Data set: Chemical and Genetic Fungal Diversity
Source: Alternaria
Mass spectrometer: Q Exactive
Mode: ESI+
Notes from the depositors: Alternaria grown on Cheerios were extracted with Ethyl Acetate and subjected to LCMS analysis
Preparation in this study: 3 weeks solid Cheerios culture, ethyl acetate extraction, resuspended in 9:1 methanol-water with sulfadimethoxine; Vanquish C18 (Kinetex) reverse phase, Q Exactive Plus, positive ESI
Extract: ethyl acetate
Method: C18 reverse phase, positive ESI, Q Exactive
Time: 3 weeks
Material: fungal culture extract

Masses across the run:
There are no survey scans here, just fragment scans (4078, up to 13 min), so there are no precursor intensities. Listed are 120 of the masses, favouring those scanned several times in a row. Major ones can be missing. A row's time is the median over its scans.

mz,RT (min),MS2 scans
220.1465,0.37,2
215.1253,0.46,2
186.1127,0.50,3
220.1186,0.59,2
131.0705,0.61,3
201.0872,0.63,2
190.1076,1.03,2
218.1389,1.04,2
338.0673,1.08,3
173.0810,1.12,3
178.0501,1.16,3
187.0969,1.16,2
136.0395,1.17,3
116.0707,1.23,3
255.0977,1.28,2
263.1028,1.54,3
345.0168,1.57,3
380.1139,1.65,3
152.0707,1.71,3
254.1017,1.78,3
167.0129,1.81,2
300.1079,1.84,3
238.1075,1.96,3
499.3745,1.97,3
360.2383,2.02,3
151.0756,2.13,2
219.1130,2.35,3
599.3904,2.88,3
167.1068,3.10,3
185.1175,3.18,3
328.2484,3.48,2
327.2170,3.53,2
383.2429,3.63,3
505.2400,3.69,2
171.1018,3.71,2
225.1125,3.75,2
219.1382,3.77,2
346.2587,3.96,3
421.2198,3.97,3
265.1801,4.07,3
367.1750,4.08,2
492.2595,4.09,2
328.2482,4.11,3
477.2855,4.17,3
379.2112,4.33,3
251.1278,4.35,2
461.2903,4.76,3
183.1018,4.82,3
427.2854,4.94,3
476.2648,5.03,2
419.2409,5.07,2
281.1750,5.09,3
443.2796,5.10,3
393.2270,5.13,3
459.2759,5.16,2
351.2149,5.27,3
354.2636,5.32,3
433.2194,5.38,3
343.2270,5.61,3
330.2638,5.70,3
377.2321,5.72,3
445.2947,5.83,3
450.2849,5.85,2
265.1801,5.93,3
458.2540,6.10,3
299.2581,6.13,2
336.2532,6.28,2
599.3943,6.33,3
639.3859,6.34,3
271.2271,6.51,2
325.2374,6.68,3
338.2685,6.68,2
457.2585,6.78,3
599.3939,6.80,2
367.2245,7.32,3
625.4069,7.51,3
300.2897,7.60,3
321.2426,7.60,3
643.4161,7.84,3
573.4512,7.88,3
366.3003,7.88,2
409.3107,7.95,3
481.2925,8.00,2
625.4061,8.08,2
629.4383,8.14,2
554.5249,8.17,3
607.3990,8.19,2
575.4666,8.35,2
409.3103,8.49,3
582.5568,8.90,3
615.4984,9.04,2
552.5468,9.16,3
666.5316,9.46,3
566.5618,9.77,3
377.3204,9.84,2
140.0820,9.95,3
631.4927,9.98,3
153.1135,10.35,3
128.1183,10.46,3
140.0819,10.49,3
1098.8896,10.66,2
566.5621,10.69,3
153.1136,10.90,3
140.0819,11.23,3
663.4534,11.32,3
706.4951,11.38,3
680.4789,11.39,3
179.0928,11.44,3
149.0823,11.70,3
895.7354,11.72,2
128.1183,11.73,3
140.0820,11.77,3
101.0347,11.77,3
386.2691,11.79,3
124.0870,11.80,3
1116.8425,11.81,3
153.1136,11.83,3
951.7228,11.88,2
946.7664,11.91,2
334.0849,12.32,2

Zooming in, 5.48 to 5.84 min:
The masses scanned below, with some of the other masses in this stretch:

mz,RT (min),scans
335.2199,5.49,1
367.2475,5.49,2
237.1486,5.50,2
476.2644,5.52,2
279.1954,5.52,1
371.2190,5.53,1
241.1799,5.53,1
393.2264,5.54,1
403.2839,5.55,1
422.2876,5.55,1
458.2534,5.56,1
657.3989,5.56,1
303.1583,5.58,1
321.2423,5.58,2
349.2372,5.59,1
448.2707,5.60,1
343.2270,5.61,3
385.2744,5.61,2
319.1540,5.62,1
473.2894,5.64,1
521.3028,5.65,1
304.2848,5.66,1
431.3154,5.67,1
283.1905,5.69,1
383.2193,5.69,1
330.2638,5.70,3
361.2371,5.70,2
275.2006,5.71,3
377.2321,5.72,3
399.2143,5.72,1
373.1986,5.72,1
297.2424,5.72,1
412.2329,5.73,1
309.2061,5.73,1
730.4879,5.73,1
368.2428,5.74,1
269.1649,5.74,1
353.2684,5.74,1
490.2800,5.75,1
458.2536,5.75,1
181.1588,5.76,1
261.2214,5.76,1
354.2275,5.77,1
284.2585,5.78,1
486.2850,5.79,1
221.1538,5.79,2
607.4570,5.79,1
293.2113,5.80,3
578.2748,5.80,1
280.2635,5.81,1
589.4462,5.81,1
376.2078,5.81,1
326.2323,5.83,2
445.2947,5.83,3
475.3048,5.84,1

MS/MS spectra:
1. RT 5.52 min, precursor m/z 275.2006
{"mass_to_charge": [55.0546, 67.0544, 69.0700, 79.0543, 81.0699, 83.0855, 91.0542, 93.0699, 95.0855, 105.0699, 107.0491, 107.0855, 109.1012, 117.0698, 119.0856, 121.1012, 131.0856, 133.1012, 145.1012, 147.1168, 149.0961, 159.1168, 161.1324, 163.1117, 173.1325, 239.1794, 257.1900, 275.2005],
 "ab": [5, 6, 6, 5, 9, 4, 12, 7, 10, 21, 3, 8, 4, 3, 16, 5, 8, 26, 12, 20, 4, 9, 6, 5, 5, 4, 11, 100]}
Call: The ion is C18H27O2+. Confidence 1.00. Likely class: Fatty Acyls.
Annotated peaks:
- 55.0546 C4H7+
- 67.0544 C5H7+
- 69.0700 C5H9+
- 79.0543 C6H7+
- 81.0699 C6H9+
- 83.0855 C6H11+
- 91.0542 C7H7+
- 93.0699 C7H9+
- 95.0855 C7H11+
- 105.0699 C8H9+
- 107.0491 C7H7O+
- 107.0855 C8H11+
- 109.1012 C8H13+
- 117.0698 C9H9+
- 119.0856 C9H11+
- 131.0856 C10H11+
- 145.1012 C11H13+
- 147.1168 C11H15+
- 149.0961 C10H13O+
- 159.1168 C12H15+
- 161.1324 C12H17+
- 163.1117 C11H15O+
- 173.1325 C13H17+
- 239.1794 C18H23+
- 257.1900 C18H25O+
- 275.2005 C18H27O2+ (precursor)

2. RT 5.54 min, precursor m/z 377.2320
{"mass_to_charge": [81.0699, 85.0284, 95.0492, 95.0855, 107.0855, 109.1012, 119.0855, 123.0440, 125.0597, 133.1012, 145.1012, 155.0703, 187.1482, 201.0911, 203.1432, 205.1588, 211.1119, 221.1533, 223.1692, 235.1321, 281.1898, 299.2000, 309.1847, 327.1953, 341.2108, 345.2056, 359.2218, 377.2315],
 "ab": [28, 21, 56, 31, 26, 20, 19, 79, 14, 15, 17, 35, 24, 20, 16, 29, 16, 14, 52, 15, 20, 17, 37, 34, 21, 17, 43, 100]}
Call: The ion is C22H33O5+. Confidence 1.00. Likely class: Prenol lipids.
Annotated peaks:
- 81.0699 C6H9+
- 85.0284 C4H5O2+
- 95.0492 C6H7O+
- 95.0855 C7H11+
- 107.0855 C8H11+
- 109.1012 C8H13+
- 119.0855 C9H11+
- 123.0440 C7H7O2+
- 125.0597 C7H9O2+
- 145.1012 C11H13+
- 155.0703 C8H11O3+
- 187.1482 C14H19+
- 201.0911 C13H13O2+
- 203.1432 C14H19O+
- 205.1588 C14H21O+
- 221.1533 C14H21O2+
- 223.1692 C14H23O2+
- 235.1321 C14H19O3+
- 281.1898 C20H25O+
- 299.2000 C20H27O2+
- 309.1847 C21H25O2+
- 327.1953 C21H27O3+
- 341.2108 C22H29O3+
- 345.2056 C21H29O4+
- 359.2218 C22H31O4+
- 377.2315 C22H33O5+ (precursor)

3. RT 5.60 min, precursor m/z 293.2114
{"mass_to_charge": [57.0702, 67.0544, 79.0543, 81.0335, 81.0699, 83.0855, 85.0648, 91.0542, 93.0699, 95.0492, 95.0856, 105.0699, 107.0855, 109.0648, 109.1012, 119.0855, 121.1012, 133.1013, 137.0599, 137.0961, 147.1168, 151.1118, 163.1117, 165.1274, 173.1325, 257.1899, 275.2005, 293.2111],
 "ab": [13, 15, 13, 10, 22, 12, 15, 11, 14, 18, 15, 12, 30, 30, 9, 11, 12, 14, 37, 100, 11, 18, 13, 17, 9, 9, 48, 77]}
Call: The ion is C18H29O3+. May be an in-source fragment. Confidence 1.00.
Annotated peaks:
- 57.0702 C4H9+
- 67.0544 C5H7+
- 79.0543 C6H7+
- 81.0335 C5H5O+
- 81.0699 C6H9+
- 83.0855 C6H11+
- 85.0648 C5H9O+
- 91.0542 C7H7+
- 93.0699 C7H9+
- 95.0492 C6H7O+
- 95.0856 C7H11+
- 105.0699 C8H9+
- 107.0855 C8H11+
- 109.0648 C7H9O+
- 109.1012 C8H13+
- 119.0855 C9H11+
- 137.0599 C8H9O2+
- 137.0961 C9H13O+
- 147.1168 C11H15+
- 151.1118 C10H15O+
- 163.1117 C11H15O+
- 165.1274 C11H17O+
- 173.1325 C13H17+
- 257.1899 C18H25O+
- 275.2005 C18H27O2+
- 293.2111 C18H29O3+ (precursor)

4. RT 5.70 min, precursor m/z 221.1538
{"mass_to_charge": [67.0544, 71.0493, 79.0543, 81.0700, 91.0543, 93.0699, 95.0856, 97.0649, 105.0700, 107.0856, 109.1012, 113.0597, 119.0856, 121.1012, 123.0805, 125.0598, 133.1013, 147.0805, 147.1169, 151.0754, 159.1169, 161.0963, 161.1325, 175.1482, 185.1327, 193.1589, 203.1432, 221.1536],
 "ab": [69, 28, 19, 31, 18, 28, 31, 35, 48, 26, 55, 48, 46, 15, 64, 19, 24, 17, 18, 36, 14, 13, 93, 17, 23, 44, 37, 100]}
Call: The ion is C14H21O2+. Confidence 1.00.
Annotated peaks:
- 67.0544 C5H7+
- 71.0493 C4H7O+
- 79.0543 C6H7+
- 81.0700 C6H9+
- 91.0543 C7H7+
- 93.0699 C7H9+
- 95.0856 C7H11+
- 97.0649 C6H9O+
- 105.0700 C8H9+
- 107.0856 C8H11+
- 109.1012 C8H13+
- 113.0597 C6H9O2+
- 119.0856 C9H11+
- 123.0805 C8H11O+
- 125.0598 C7H9O2+
- 147.0805 C10H11O+
- 147.1169 C11H15+
- 151.0754 C9H11O2+
- 159.1169 C12H15+
- 161.0963 C11H13O+
- 161.1325 C12H17+
- 175.1482 C13H19+
- 185.1327 C14H17+
- 193.1589 C13H21O+
- 203.1432 C14H19O+
- 221.1536 C14H21O2+ (precursor)

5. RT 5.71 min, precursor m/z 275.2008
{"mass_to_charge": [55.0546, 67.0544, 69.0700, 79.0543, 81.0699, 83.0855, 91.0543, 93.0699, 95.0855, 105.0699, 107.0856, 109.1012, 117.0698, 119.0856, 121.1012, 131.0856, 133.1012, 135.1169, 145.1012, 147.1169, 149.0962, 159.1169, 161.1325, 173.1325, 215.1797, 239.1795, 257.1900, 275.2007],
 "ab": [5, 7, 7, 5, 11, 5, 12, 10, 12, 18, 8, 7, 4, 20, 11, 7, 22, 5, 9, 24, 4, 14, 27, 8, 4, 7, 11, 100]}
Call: The ion is C18H27O2+. Confidence 1.00. Likely class: Fatty Acyls.
Annotated peaks:
- 55.0546 C4H7+
- 67.0544 C5H7+
- 69.0700 C5H9+
- 79.0543 C6H7+
- 81.0699 C6H9+
- 83.0855 C6H11+
- 91.0543 C7H7+
- 93.0699 C7H9+
- 95.0855 C7H11+
- 105.0699 C8H9+
- 107.0856 C8H11+
- 109.1012 C8H13+
- 117.0698 C9H9+
- 119.0856 C9H11+
- 131.0856 C10H11+
- 135.1169 C10H15+
- 145.1012 C11H13+
- 147.1169 C11H15+
- 149.0962 C10H13O+
- 159.1169 C12H15+
- 161.1325 C12H17+
- 173.1325 C13H17+
- 215.1797 C16H23+
- 239.1795 C18H23+
- 257.1900 C18H25O+
- 275.2007 C18H27O2+ (precursor)

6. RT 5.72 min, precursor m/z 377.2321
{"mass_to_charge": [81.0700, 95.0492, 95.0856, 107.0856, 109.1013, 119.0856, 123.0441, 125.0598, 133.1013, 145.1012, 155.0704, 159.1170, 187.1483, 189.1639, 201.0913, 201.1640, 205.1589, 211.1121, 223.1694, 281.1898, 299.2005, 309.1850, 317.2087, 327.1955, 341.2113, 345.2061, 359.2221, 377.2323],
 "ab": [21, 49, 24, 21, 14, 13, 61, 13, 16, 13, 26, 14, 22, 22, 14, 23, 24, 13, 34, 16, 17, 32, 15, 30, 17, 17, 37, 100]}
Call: The ion is C22H33O5+. Confidence 1.00. Likely class: Prenol lipids.
Annotated peaks:
- 81.0700 C6H9+
- 95.0492 C6H7O+
- 95.0856 C7H11+
- 107.0856 C8H11+
- 109.1013 C8H13+
- 119.0856 C9H11+
- 123.0441 C7H7O2+
- 125.0598 C7H9O2+
- 145.1012 C11H13+
- 155.0704 C8H11O3+
- 159.1170 C12H15+
- 187.1483 C14H19+
- 189.1639 C14H21+
- 201.0913 C13H13O2+
- 201.1640 C15H21+
- 205.1589 C14H21O+
- 223.1694 C14H23O2+
- 281.1898 C20H25O+
- 299.2005 C20H27O2+
- 309.1850 C21H25O2+
- 327.1955 C21H27O3+
- 341.2113 C22H29O3+
- 345.2061 C21H29O4+
- 359.2221 C22H31O4+
- 377.2323 C22H33O5+ (precursor)

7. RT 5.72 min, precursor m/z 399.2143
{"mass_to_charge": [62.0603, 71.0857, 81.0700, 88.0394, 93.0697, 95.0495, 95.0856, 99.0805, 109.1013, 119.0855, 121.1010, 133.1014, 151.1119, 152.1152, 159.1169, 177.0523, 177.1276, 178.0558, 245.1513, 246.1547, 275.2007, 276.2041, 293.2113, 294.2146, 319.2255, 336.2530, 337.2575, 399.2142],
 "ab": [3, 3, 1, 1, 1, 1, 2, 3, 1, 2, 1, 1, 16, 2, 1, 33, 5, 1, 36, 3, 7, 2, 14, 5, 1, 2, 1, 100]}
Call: C22H32NaO5+; most likely C22H32O5 as [M+Na]+. No structure assigned. Confidence 0.97.
Annotated peaks:
- 71.0857 C5H11+
- 95.0856 C7H11+
- 99.0805 C6H11O+
- 119.0855 C9H11+
- 151.1119 C10H15O+
- 177.0523 C8H10NaO3+
- 177.1276 C12H17O+
- 245.1513 C14H22NaO2+
- 275.2007 C18H27O2+
- 293.2113 C18H29O3+
- 399.2142 C22H32NaO5+ (precursor)

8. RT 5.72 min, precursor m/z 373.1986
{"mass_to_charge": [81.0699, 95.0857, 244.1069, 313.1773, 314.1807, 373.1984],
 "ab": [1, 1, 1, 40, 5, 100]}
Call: C20H30NaO5+; most likely C20H30O5 as [M+Na]+. No structure assigned. Confidence 0.99.
Possible structures for C20H30O5 [M+Na]+ (probability):
- CCC=CCC1C(=O)C=CC1(CCCCCCCC(=O)O)OC(C)=O (9%)
- CCC=CCC1=C(CCCCC(CCC(=O)O)OC(C)=O)CCC1=O (5%)
- none of these (86%)
Annotated peaks:
- 313.1773 C18H26NaO3+
- 373.1984 C20H30NaO5+ (precursor)

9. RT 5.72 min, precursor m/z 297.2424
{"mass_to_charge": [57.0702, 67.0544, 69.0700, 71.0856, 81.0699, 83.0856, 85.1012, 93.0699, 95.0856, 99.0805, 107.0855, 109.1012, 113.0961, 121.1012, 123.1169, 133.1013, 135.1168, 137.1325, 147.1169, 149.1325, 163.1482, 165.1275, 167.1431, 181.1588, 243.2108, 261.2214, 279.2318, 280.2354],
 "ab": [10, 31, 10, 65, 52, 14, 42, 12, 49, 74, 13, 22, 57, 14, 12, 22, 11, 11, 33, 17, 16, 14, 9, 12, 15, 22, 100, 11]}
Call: The ion is C18H33O3+. Confidence 1.00.
Annotated peaks:
- 57.0702 C4H9+
- 67.0544 C5H7+
- 69.0700 C5H9+
- 71.0856 C5H11+
- 81.0699 C6H9+
- 83.0856 C6H11+
- 85.1012 C6H13+
- 93.0699 C7H9+
- 95.0856 C7H11+
- 99.0805 C6H11O+
- 107.0855 C8H11+
- 109.1012 C8H13+
- 113.0961 C7H13O+
- 123.1169 C9H15+
- 135.1168 C10H15+
- 137.1325 C10H17+
- 147.1169 C11H15+
- 149.1325 C11H17+
- 163.1482 C12H19+
- 165.1275 C11H17O+
- 167.1431 C11H19O+
- 181.1588 C12H21O+
- 243.2108 C18H27+
- 261.2214 C18H29O+
- 279.2318 C18H31O2+

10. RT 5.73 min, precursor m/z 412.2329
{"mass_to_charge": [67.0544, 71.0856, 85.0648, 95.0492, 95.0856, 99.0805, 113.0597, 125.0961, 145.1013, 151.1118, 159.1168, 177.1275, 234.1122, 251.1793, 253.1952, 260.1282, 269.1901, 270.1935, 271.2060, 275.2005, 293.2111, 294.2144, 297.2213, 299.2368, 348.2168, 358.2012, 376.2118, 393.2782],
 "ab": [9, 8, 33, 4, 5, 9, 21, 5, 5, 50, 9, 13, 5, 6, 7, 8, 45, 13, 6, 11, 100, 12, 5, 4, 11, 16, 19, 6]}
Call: The ion is best explained as C21H34NO7+.
Annotated peaks:
- 67.0544 C5H7+
- 71.0856 C5H11+
- 85.0648 C5H9O+
- 95.0492 C6H7O+
- 95.0856 C7H11+
- 99.0805 C6H11O+
- 113.0597 C6H9O2+
- 125.0961 C8H13O+
- 145.1013 C11H13+
- 151.1118 C10H15O+
- 159.1168 C12H15+
- 177.1275 C12H17O+
- 234.1122 C13H16NO3+
- 251.1793 C19H23+
- 253.1952 C19H25+
- 269.1901 C19H25O+
- 271.2060 C19H27O+
- 275.2005 C18H27O2+
- 293.2111 C18H29O3+
- 348.2168 C20H30NO4+
- 358.2012 C21H28NO4+
- 376.2118 C21H30NO5+

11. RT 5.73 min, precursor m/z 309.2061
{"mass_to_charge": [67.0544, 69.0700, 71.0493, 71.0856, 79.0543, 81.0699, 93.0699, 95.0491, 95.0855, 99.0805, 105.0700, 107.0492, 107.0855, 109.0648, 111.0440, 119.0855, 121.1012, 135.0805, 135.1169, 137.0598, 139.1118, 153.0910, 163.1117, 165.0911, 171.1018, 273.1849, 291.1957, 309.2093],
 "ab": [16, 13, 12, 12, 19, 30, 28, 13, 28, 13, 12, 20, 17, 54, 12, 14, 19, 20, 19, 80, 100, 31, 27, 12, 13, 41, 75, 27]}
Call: The ion is C18H29O4+. Confidence 0.99.
Annotated peaks:
- 67.0544 C5H7+
- 69.0700 C5H9+
- 71.0493 C4H7O+
- 71.0856 C5H11+
- 79.0543 C6H7+
- 81.0699 C6H9+
- 93.0699 C7H9+
- 95.0491 C6H7O+
- 95.0855 C7H11+
- 99.0805 C6H11O+
- 105.0700 C8H9+
- 107.0492 C7H7O+
- 107.0855 C8H11+
- 109.0648 C7H9O+
- 111.0440 C6H7O2+
- 119.0855 C9H11+
- 135.0805 C9H11O+
- 135.1169 C10H15+
- 137.0598 C8H9O2+
- 139.1118 C9H15O+
- 153.0910 C9H13O2+
- 163.1117 C11H15O+
- 165.0911 C10H13O2+
- 171.1018 C9H15O3+
- 273.1849 C18H25O2+
- 291.1957 C18H27O3+
- 309.2093 C18H29O4+ (precursor)

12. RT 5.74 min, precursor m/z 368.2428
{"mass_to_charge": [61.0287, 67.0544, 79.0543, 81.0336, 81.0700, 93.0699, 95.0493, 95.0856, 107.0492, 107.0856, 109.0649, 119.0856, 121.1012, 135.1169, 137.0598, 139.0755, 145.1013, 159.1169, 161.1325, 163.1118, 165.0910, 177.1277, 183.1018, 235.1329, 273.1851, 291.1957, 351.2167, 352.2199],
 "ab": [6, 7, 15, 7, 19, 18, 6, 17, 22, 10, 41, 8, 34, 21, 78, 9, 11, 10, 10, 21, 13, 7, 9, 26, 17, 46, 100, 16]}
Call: Appears at about the same time as scan 8, and together they fit one molecule, C20H30O5, as [M+Na]+ there and [M+NH4]+ here. The ion is then C20H34NO5+.
Annotated peaks:
- 61.0287 C2H5O2+
- 67.0544 C5H7+
- 79.0543 C6H7+
- 81.0336 C5H5O+
- 81.0700 C6H9+
- 93.0699 C7H9+
- 95.0493 C6H7O+
- 95.0856 C7H11+
- 107.0492 C7H7O+
- 107.0856 C8H11+
- 109.0649 C7H9O+
- 119.0856 C9H11+
- 135.1169 C10H15+
- 137.0598 C8H9O2+
- 139.0755 C8H11O2+
- 145.1013 C11H13+
- 159.1169 C12H15+
- 161.1325 C12H17+
- 163.1118 C11H15O+
- 165.0910 C10H13O2+
- 177.1277 C12H17O+
- 183.1018 C10H15O3+
- 235.1329 C14H19O3+
- 273.1851 C18H25O2+
- 291.1957 C18H27O3+
- 351.2167 C20H31O5+

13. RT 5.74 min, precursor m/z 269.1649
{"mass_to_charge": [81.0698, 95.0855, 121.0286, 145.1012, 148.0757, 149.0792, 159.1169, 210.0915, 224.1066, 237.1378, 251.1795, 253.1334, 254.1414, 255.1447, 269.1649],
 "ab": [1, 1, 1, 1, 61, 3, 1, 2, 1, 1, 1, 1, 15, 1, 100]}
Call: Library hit: Michler`s ketone; C17H20N2O; [M+H]+; CN(C)c1ccc(C(=O)c2ccc(N(C)C)cc2)cc1.
Annotated peaks:
- 148.0757 C9H10NO+
- 210.0915 C14H12NO+
- 224.1066 C15H14NO+
- 253.1334 C16H17N2O+
- 254.1414 C16H18N2O+•
- 269.1649 C17H21N2O+ (precursor)

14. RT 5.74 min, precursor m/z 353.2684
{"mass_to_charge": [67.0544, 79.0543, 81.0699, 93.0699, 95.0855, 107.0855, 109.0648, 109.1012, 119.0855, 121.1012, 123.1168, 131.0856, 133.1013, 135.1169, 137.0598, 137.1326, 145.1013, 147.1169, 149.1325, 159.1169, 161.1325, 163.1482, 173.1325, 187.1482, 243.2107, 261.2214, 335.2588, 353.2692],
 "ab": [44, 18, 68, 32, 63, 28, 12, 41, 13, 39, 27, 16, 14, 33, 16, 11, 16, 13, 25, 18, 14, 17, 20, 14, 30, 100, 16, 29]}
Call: The ion is C21H37O4+. Confidence 1.00.
Annotated peaks:
- 67.0544 C5H7+
- 79.0543 C6H7+
- 81.0699 C6H9+
- 93.0699 C7H9+
- 95.0855 C7H11+
- 107.0855 C8H11+
- 109.0648 C7H9O+
- 109.1012 C8H13+
- 119.0855 C9H11+
- 123.1168 C9H15+
- 131.0856 C10H11+
- 135.1169 C10H15+
- 137.0598 C8H9O2+
- 137.1326 C10H17+
- 145.1013 C11H13+
- 147.1169 C11H15+
- 149.1325 C11H17+
- 159.1169 C12H15+
- 161.1325 C12H17+
- 163.1482 C12H19+
- 173.1325 C13H17+
- 187.1482 C14H19+
- 243.2107 C18H27+
- 261.2214 C18H29O+
- 335.2588 C21H35O3+
- 353.2692 C21H37O4+ (precursor)

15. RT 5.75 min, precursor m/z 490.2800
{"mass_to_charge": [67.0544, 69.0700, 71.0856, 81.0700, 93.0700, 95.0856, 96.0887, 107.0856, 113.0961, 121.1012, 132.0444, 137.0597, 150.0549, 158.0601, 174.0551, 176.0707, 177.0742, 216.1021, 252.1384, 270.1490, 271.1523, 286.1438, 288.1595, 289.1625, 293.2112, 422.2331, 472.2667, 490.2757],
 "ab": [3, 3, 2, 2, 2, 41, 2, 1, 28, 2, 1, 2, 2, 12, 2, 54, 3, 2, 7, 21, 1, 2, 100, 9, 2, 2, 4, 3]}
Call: Ion formula probably C27H40NO7+. Confidence 0.76.
Annotated peaks:
- 95.0856 C7H11+
- 113.0961 C7H13O+
- 158.0601 C10H8NO+
- 176.0707 C10H10NO2+
- 252.1384 C17H18NO+
- 270.1490 C17H20NO2+
- 288.1595 C17H22NO3+
- 490.2757 C27H40NO7+ (precursor)

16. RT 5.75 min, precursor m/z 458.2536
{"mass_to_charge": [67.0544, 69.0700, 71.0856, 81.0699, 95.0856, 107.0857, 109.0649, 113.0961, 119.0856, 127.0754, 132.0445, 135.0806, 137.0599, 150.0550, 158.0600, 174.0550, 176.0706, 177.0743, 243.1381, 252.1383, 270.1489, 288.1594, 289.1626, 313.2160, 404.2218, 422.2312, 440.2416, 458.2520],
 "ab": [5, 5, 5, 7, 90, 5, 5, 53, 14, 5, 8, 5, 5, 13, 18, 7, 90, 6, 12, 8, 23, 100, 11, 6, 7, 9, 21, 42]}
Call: The ion is C26H36NO6+. Confidence 0.94.
Annotated peaks:
- 67.0544 C5H7+
- 69.0700 C5H9+
- 71.0856 C5H11+
- 81.0699 C6H9+
- 95.0856 C7H11+
- 107.0857 C8H11+
- 109.0649 C7H9O+
- 113.0961 C7H13O+
- 119.0856 C9H11+
- 127.0754 C7H11O2+
- 132.0445 C8H6NO+
- 135.0806 C9H11O+
- 137.0599 C8H9O2+
- 150.0550 C8H8NO2+
- 158.0600 C10H8NO+
- 174.0550 C10H8NO2+
- 176.0706 C10H10NO2+
- 243.1381 C16H19O2+
- 252.1383 C17H18NO+
- 270.1489 C17H20NO2+
- 288.1594 C17H22NO3+
- 313.2160 C21H29O2+
- 404.2218 C26H30NO3+
- 458.2520 C26H36NO6+ (precursor)

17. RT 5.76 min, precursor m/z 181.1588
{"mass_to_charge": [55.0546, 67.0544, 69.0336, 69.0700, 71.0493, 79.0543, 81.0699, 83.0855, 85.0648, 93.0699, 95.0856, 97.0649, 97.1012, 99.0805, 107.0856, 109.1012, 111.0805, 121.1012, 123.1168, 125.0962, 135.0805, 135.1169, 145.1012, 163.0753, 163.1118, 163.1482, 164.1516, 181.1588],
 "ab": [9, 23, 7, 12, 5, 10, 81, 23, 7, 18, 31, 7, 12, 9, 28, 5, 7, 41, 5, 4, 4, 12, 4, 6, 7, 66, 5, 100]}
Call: The ion is C12H21O+. Confidence 1.00.
Annotated peaks:
- 55.0546 C4H7+
- 67.0544 C5H7+
- 69.0336 C4H5O+
- 69.0700 C5H9+
- 71.0493 C4H7O+
- 79.0543 C6H7+
- 81.0699 C6H9+
- 83.0855 C6H11+
- 85.0648 C5H9O+
- 93.0699 C7H9+
- 95.0856 C7H11+
- 97.0649 C6H9O+
- 97.1012 C7H13+
- 99.0805 C6H11O+
- 107.0856 C8H11+
- 109.1012 C8H13+
- 111.0805 C7H11O+
- 123.1168 C9H15+
- 125.0962 C8H13O+
- 135.1169 C10H15+
- 163.1482 C12H19+
- 181.1588 C12H21O+ (precursor)

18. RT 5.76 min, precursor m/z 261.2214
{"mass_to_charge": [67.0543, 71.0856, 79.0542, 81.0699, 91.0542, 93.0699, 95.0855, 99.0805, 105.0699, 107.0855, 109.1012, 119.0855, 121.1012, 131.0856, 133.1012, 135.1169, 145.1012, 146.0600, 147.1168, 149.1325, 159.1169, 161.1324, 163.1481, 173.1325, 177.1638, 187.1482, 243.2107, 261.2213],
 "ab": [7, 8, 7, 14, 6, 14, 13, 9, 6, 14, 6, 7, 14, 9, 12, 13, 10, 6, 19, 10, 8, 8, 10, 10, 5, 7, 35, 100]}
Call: The ion is C18H29O+. Confidence 1.00.
Annotated peaks:
- 67.0543 C5H7+
- 71.0856 C5H11+
- 79.0542 C6H7+
- 81.0699 C6H9+
- 91.0542 C7H7+
- 93.0699 C7H9+
- 95.0855 C7H11+
- 99.0805 C6H11O+
- 105.0699 C8H9+
- 107.0855 C8H11+
- 109.1012 C8H13+
- 119.0855 C9H11+
- 131.0856 C10H11+
- 135.1169 C10H15+
- 145.1012 C11H13+
- 147.1168 C11H15+
- 149.1325 C11H17+
- 159.1169 C12H15+
- 161.1324 C12H17+
- 163.1481 C12H19+
- 173.1325 C13H17+
- 177.1638 C13H21+
- 187.1482 C14H19+
- 243.2107 C18H27+
- 261.2213 C18H29O+ (precursor)

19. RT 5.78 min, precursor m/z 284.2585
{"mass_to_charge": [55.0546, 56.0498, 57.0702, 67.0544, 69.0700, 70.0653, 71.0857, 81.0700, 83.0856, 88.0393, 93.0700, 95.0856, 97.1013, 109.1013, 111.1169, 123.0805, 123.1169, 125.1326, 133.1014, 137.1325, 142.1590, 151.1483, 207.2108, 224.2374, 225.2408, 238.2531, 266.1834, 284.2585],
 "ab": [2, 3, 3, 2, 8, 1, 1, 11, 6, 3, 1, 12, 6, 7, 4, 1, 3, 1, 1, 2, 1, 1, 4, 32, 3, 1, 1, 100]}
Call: C17H34NO2+; most likely C17H33NO2 as [M+H]+. No structure assigned. Confidence 0.80.
Annotated peaks:
- 55.0546 C4H7+
- 56.0498 C3H6N+
- 57.0702 C4H9+
- 67.0544 C5H7+
- 69.0700 C5H9+
- 81.0700 C6H9+
- 83.0856 C6H11+
- 88.0393 C3H6NO2+
- 95.0856 C7H11+
- 97.1013 C7H13+
- 109.1013 C8H13+
- 111.1169 C8H15+
- 123.1169 C9H15+
- 125.1326 C9H17+
- 137.1325 C10H17+
- 207.2108 C15H27+
- 224.2374 C15H30N+
- 284.2585 C17H34NO2+ (precursor)

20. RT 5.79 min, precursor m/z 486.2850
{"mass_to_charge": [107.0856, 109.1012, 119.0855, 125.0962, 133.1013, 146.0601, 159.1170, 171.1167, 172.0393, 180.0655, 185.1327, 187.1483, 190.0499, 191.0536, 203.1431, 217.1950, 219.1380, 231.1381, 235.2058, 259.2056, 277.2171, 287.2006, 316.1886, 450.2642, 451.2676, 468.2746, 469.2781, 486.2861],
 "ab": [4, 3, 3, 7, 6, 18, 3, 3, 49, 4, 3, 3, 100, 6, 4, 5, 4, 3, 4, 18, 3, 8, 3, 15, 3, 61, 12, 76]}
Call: Ion formula probably C28H40NO6+. Confidence 0.81.
Annotated peaks:
- 107.0856 C8H11+
- 125.0962 C8H13O+
- 146.0601 C9H8NO+
- 172.0393 C10H6NO2+
- 190.0499 C10H8NO3+
- 203.1431 C14H19O+
- 217.1950 C16H25+
- 259.2056 C18H27O+
- 287.2006 C19H27O2+
- 450.2642 C28H36NO4+
- 468.2746 C28H38NO5+
- 486.2861 C28H40NO6+ (precursor)

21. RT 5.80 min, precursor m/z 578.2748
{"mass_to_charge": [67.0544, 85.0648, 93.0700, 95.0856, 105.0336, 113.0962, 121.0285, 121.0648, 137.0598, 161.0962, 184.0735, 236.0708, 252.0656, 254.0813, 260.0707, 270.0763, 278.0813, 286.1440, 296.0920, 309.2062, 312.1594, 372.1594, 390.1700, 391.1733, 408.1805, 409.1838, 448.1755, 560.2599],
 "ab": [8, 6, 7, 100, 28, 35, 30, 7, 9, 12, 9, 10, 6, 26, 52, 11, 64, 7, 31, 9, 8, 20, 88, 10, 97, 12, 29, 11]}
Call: Tentative formulas, best first: C33H40NO8+ 0.63. If C33H40NO8+: fragment formulas: 448.1755 C26H26NO6+, 408.1805 C24H26NO5+, 390.1700 C24H24NO4+, 372.1594 C24H22NO3+, 312.1594 C19H22NO3+, 309.2062 C18H29O4+, 296.0920 C17H14NO4+, 286.1440 C17H20NO3+, 278.0813 C17H12NO3+, 270.0763 C15H12NO4+, 260.0707 C17H10NO2+, 254.0813 C15H12NO3+, 252.0656 C15H10NO3+, 236.0708 C15H10NO2+, 161.0962 C11H13O+, 137.0598 C8H9O2+, 121.0648 C8H9O+, 121.0285 C7H5O2+, 113.0962 C7H13O+, 105.0336 C7H5O+, 95.0856 C7H11+, 93.0700 C7H9+, 85.0648 C5H9O+, 67.0544 C5H7+.

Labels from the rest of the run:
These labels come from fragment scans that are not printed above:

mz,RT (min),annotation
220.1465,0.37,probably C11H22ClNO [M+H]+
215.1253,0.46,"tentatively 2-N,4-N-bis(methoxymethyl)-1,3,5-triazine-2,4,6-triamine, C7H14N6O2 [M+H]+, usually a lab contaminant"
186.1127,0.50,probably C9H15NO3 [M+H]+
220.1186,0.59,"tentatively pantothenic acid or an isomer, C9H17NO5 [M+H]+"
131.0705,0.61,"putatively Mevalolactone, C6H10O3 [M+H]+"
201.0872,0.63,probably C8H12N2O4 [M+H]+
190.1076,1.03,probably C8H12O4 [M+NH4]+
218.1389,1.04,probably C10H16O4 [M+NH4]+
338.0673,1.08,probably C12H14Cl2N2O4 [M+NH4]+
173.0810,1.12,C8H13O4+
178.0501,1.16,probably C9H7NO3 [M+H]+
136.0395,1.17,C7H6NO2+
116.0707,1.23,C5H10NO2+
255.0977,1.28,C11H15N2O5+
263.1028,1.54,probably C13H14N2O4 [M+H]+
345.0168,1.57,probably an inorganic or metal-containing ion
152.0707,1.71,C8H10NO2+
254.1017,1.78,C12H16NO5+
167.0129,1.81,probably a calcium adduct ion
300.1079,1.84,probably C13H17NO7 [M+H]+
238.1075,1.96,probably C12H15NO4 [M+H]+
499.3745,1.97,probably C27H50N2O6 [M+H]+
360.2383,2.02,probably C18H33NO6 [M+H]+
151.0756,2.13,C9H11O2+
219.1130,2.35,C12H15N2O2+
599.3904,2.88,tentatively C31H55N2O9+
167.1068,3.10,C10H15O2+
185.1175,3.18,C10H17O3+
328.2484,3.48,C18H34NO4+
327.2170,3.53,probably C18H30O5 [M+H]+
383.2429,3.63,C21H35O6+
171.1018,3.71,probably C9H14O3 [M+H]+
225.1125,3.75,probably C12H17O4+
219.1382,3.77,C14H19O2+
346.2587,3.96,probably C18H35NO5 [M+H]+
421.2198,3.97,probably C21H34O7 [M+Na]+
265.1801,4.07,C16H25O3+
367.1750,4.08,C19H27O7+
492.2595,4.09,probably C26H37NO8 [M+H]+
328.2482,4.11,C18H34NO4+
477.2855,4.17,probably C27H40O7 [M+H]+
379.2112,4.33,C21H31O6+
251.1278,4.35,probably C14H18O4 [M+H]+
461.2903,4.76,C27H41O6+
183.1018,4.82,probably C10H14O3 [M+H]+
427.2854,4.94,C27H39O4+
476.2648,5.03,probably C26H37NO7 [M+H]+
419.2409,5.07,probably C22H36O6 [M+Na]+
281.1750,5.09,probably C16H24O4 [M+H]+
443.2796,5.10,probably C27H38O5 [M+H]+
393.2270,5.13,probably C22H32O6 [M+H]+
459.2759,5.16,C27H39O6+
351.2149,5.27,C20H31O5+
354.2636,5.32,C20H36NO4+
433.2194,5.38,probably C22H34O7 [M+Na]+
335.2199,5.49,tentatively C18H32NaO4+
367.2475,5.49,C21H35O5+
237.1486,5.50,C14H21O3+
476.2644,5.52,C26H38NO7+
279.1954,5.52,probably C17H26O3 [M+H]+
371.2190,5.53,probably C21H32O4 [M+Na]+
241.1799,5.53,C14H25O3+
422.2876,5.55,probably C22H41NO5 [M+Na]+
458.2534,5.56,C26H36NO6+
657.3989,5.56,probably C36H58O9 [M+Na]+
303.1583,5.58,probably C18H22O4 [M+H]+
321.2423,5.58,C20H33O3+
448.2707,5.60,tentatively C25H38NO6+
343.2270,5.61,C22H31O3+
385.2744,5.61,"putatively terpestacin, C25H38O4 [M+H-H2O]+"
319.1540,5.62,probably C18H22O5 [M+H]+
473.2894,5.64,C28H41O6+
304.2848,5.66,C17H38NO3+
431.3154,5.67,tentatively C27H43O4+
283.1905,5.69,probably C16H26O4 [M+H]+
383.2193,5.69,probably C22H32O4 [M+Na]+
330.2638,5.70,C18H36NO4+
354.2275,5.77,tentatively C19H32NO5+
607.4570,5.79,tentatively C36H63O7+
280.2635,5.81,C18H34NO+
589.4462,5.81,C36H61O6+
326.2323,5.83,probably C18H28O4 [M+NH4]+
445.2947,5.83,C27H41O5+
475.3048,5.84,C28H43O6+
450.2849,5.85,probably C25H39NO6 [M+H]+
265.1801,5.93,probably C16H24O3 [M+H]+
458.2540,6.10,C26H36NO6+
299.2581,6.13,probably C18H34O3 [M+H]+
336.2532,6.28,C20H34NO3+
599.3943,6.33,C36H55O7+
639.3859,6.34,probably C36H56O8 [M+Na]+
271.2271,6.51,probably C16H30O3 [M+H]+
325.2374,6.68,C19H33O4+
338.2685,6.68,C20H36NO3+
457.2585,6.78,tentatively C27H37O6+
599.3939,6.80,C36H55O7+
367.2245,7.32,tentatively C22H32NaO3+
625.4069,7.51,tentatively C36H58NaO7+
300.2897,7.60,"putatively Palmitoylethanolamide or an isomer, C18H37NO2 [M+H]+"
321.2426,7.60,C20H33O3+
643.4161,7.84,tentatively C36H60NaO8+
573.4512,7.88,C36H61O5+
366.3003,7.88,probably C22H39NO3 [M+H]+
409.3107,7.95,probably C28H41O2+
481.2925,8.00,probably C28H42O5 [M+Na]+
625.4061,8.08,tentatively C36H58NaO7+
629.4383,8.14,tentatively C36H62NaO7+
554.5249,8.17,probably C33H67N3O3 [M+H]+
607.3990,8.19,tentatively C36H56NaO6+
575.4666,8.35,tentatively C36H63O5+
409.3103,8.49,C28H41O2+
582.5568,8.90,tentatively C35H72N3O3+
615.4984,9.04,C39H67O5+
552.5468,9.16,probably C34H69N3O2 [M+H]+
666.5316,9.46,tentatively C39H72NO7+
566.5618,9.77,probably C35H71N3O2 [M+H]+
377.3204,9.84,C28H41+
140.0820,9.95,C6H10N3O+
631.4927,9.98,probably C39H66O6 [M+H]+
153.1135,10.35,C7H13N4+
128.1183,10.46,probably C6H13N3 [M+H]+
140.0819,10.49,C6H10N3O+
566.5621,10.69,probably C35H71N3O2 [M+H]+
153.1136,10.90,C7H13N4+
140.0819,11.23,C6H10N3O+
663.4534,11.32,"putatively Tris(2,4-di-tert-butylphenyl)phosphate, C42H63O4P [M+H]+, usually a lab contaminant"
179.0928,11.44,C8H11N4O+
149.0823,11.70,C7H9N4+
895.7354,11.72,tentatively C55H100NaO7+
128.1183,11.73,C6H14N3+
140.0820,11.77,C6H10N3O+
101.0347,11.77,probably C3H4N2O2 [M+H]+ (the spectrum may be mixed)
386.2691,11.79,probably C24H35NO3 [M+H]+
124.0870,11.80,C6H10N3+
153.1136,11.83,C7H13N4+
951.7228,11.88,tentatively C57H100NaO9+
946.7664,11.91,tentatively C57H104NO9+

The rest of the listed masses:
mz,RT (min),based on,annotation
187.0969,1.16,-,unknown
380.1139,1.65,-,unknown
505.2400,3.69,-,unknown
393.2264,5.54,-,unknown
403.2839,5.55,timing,probably [M+H]+ of the molecule that gives 385.2744 (putatively terpestacin)
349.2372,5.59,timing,probably [M+H]+ of the molecule that gives 371.2190 (C21H32O4)
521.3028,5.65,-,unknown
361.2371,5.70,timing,probably [M+H]+ of the molecule that gives 383.2193 (C22H32O4)
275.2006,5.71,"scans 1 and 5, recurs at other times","C18H27O2+ (perhaps background, or a peak's tail)"
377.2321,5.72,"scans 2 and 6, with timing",probably [M+H]+ of the molecule that gives 399.2143 (C22H32O5)
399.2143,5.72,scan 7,probably C22H32O5 [M+Na]+
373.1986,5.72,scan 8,probably C20H30O5 [M+Na]+
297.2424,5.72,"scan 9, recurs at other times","C18H33O3+ (perhaps background, or a peak's tail)"
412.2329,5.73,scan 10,C21H34NO7+
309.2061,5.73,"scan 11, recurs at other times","C18H29O4+ (perhaps background, or a peak's tail)"
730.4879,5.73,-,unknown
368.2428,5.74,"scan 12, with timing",probably [M+NH4]+ of the molecule that gives 373.1986 (C20H30O5)
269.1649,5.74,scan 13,"putatively Michler`s ketone, C17H20N2O [M+H]+, usually a lab contaminant"
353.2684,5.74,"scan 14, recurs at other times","C21H37O4+ (perhaps background, or a peak's tail)"
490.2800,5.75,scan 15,tentatively C27H40NO7+
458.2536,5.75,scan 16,C26H36NO6+
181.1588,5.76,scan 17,C12H21O+
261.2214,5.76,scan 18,C18H29O+
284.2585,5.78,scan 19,probably C17H33NO2 [M+H]+
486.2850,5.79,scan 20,tentatively C28H40NO6+
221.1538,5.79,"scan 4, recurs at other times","C14H21O2+ (perhaps background, or a peak's tail)"
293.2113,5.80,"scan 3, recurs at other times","C18H29O3+ (perhaps background, or a peak's tail)"
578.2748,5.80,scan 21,unknown
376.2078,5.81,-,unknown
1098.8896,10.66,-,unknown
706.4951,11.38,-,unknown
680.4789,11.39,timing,"probably [M+NH4]+ of the molecule that gives 663.4534 (putatively Tris(2,4-di-tert-butylphenyl)phosphate), usually a lab contaminant"
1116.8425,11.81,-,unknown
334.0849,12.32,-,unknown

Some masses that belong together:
- At 5.53 min, 2 masses probably come from one molecule, C21H32O4: 371.2190 [M+Na]+ and 349.2372 [M+H]+.
- At 5.61 min, 2 masses probably come from one molecule, putatively terpestacin (C25H38O4): 385.2744 [M+H-H2O]+ and 403.2839 [M+H]+.
- At 5.69 min, 2 masses probably come from one molecule, C22H32O4: 383.2193 [M+Na]+ and 361.2371 [M+H]+.
- At 5.72 min, 2 masses probably come from one molecule, C22H32O5: 399.2143 [M+Na]+ and 377.2321 [M+H]+.
- At 5.72 min, 2 masses probably come from one molecule, C20H30O5: 373.1986 [M+Na]+ and 368.2428 [M+NH4]+.
- At 11.32 min, 2 masses probably come from one molecule, putatively Tris(2,4-di-tert-butylphenyl)phosphate (C42H63O4P), usually a lab contaminant: 663.4534 [M+H]+ and 680.4789 [M+NH4]+.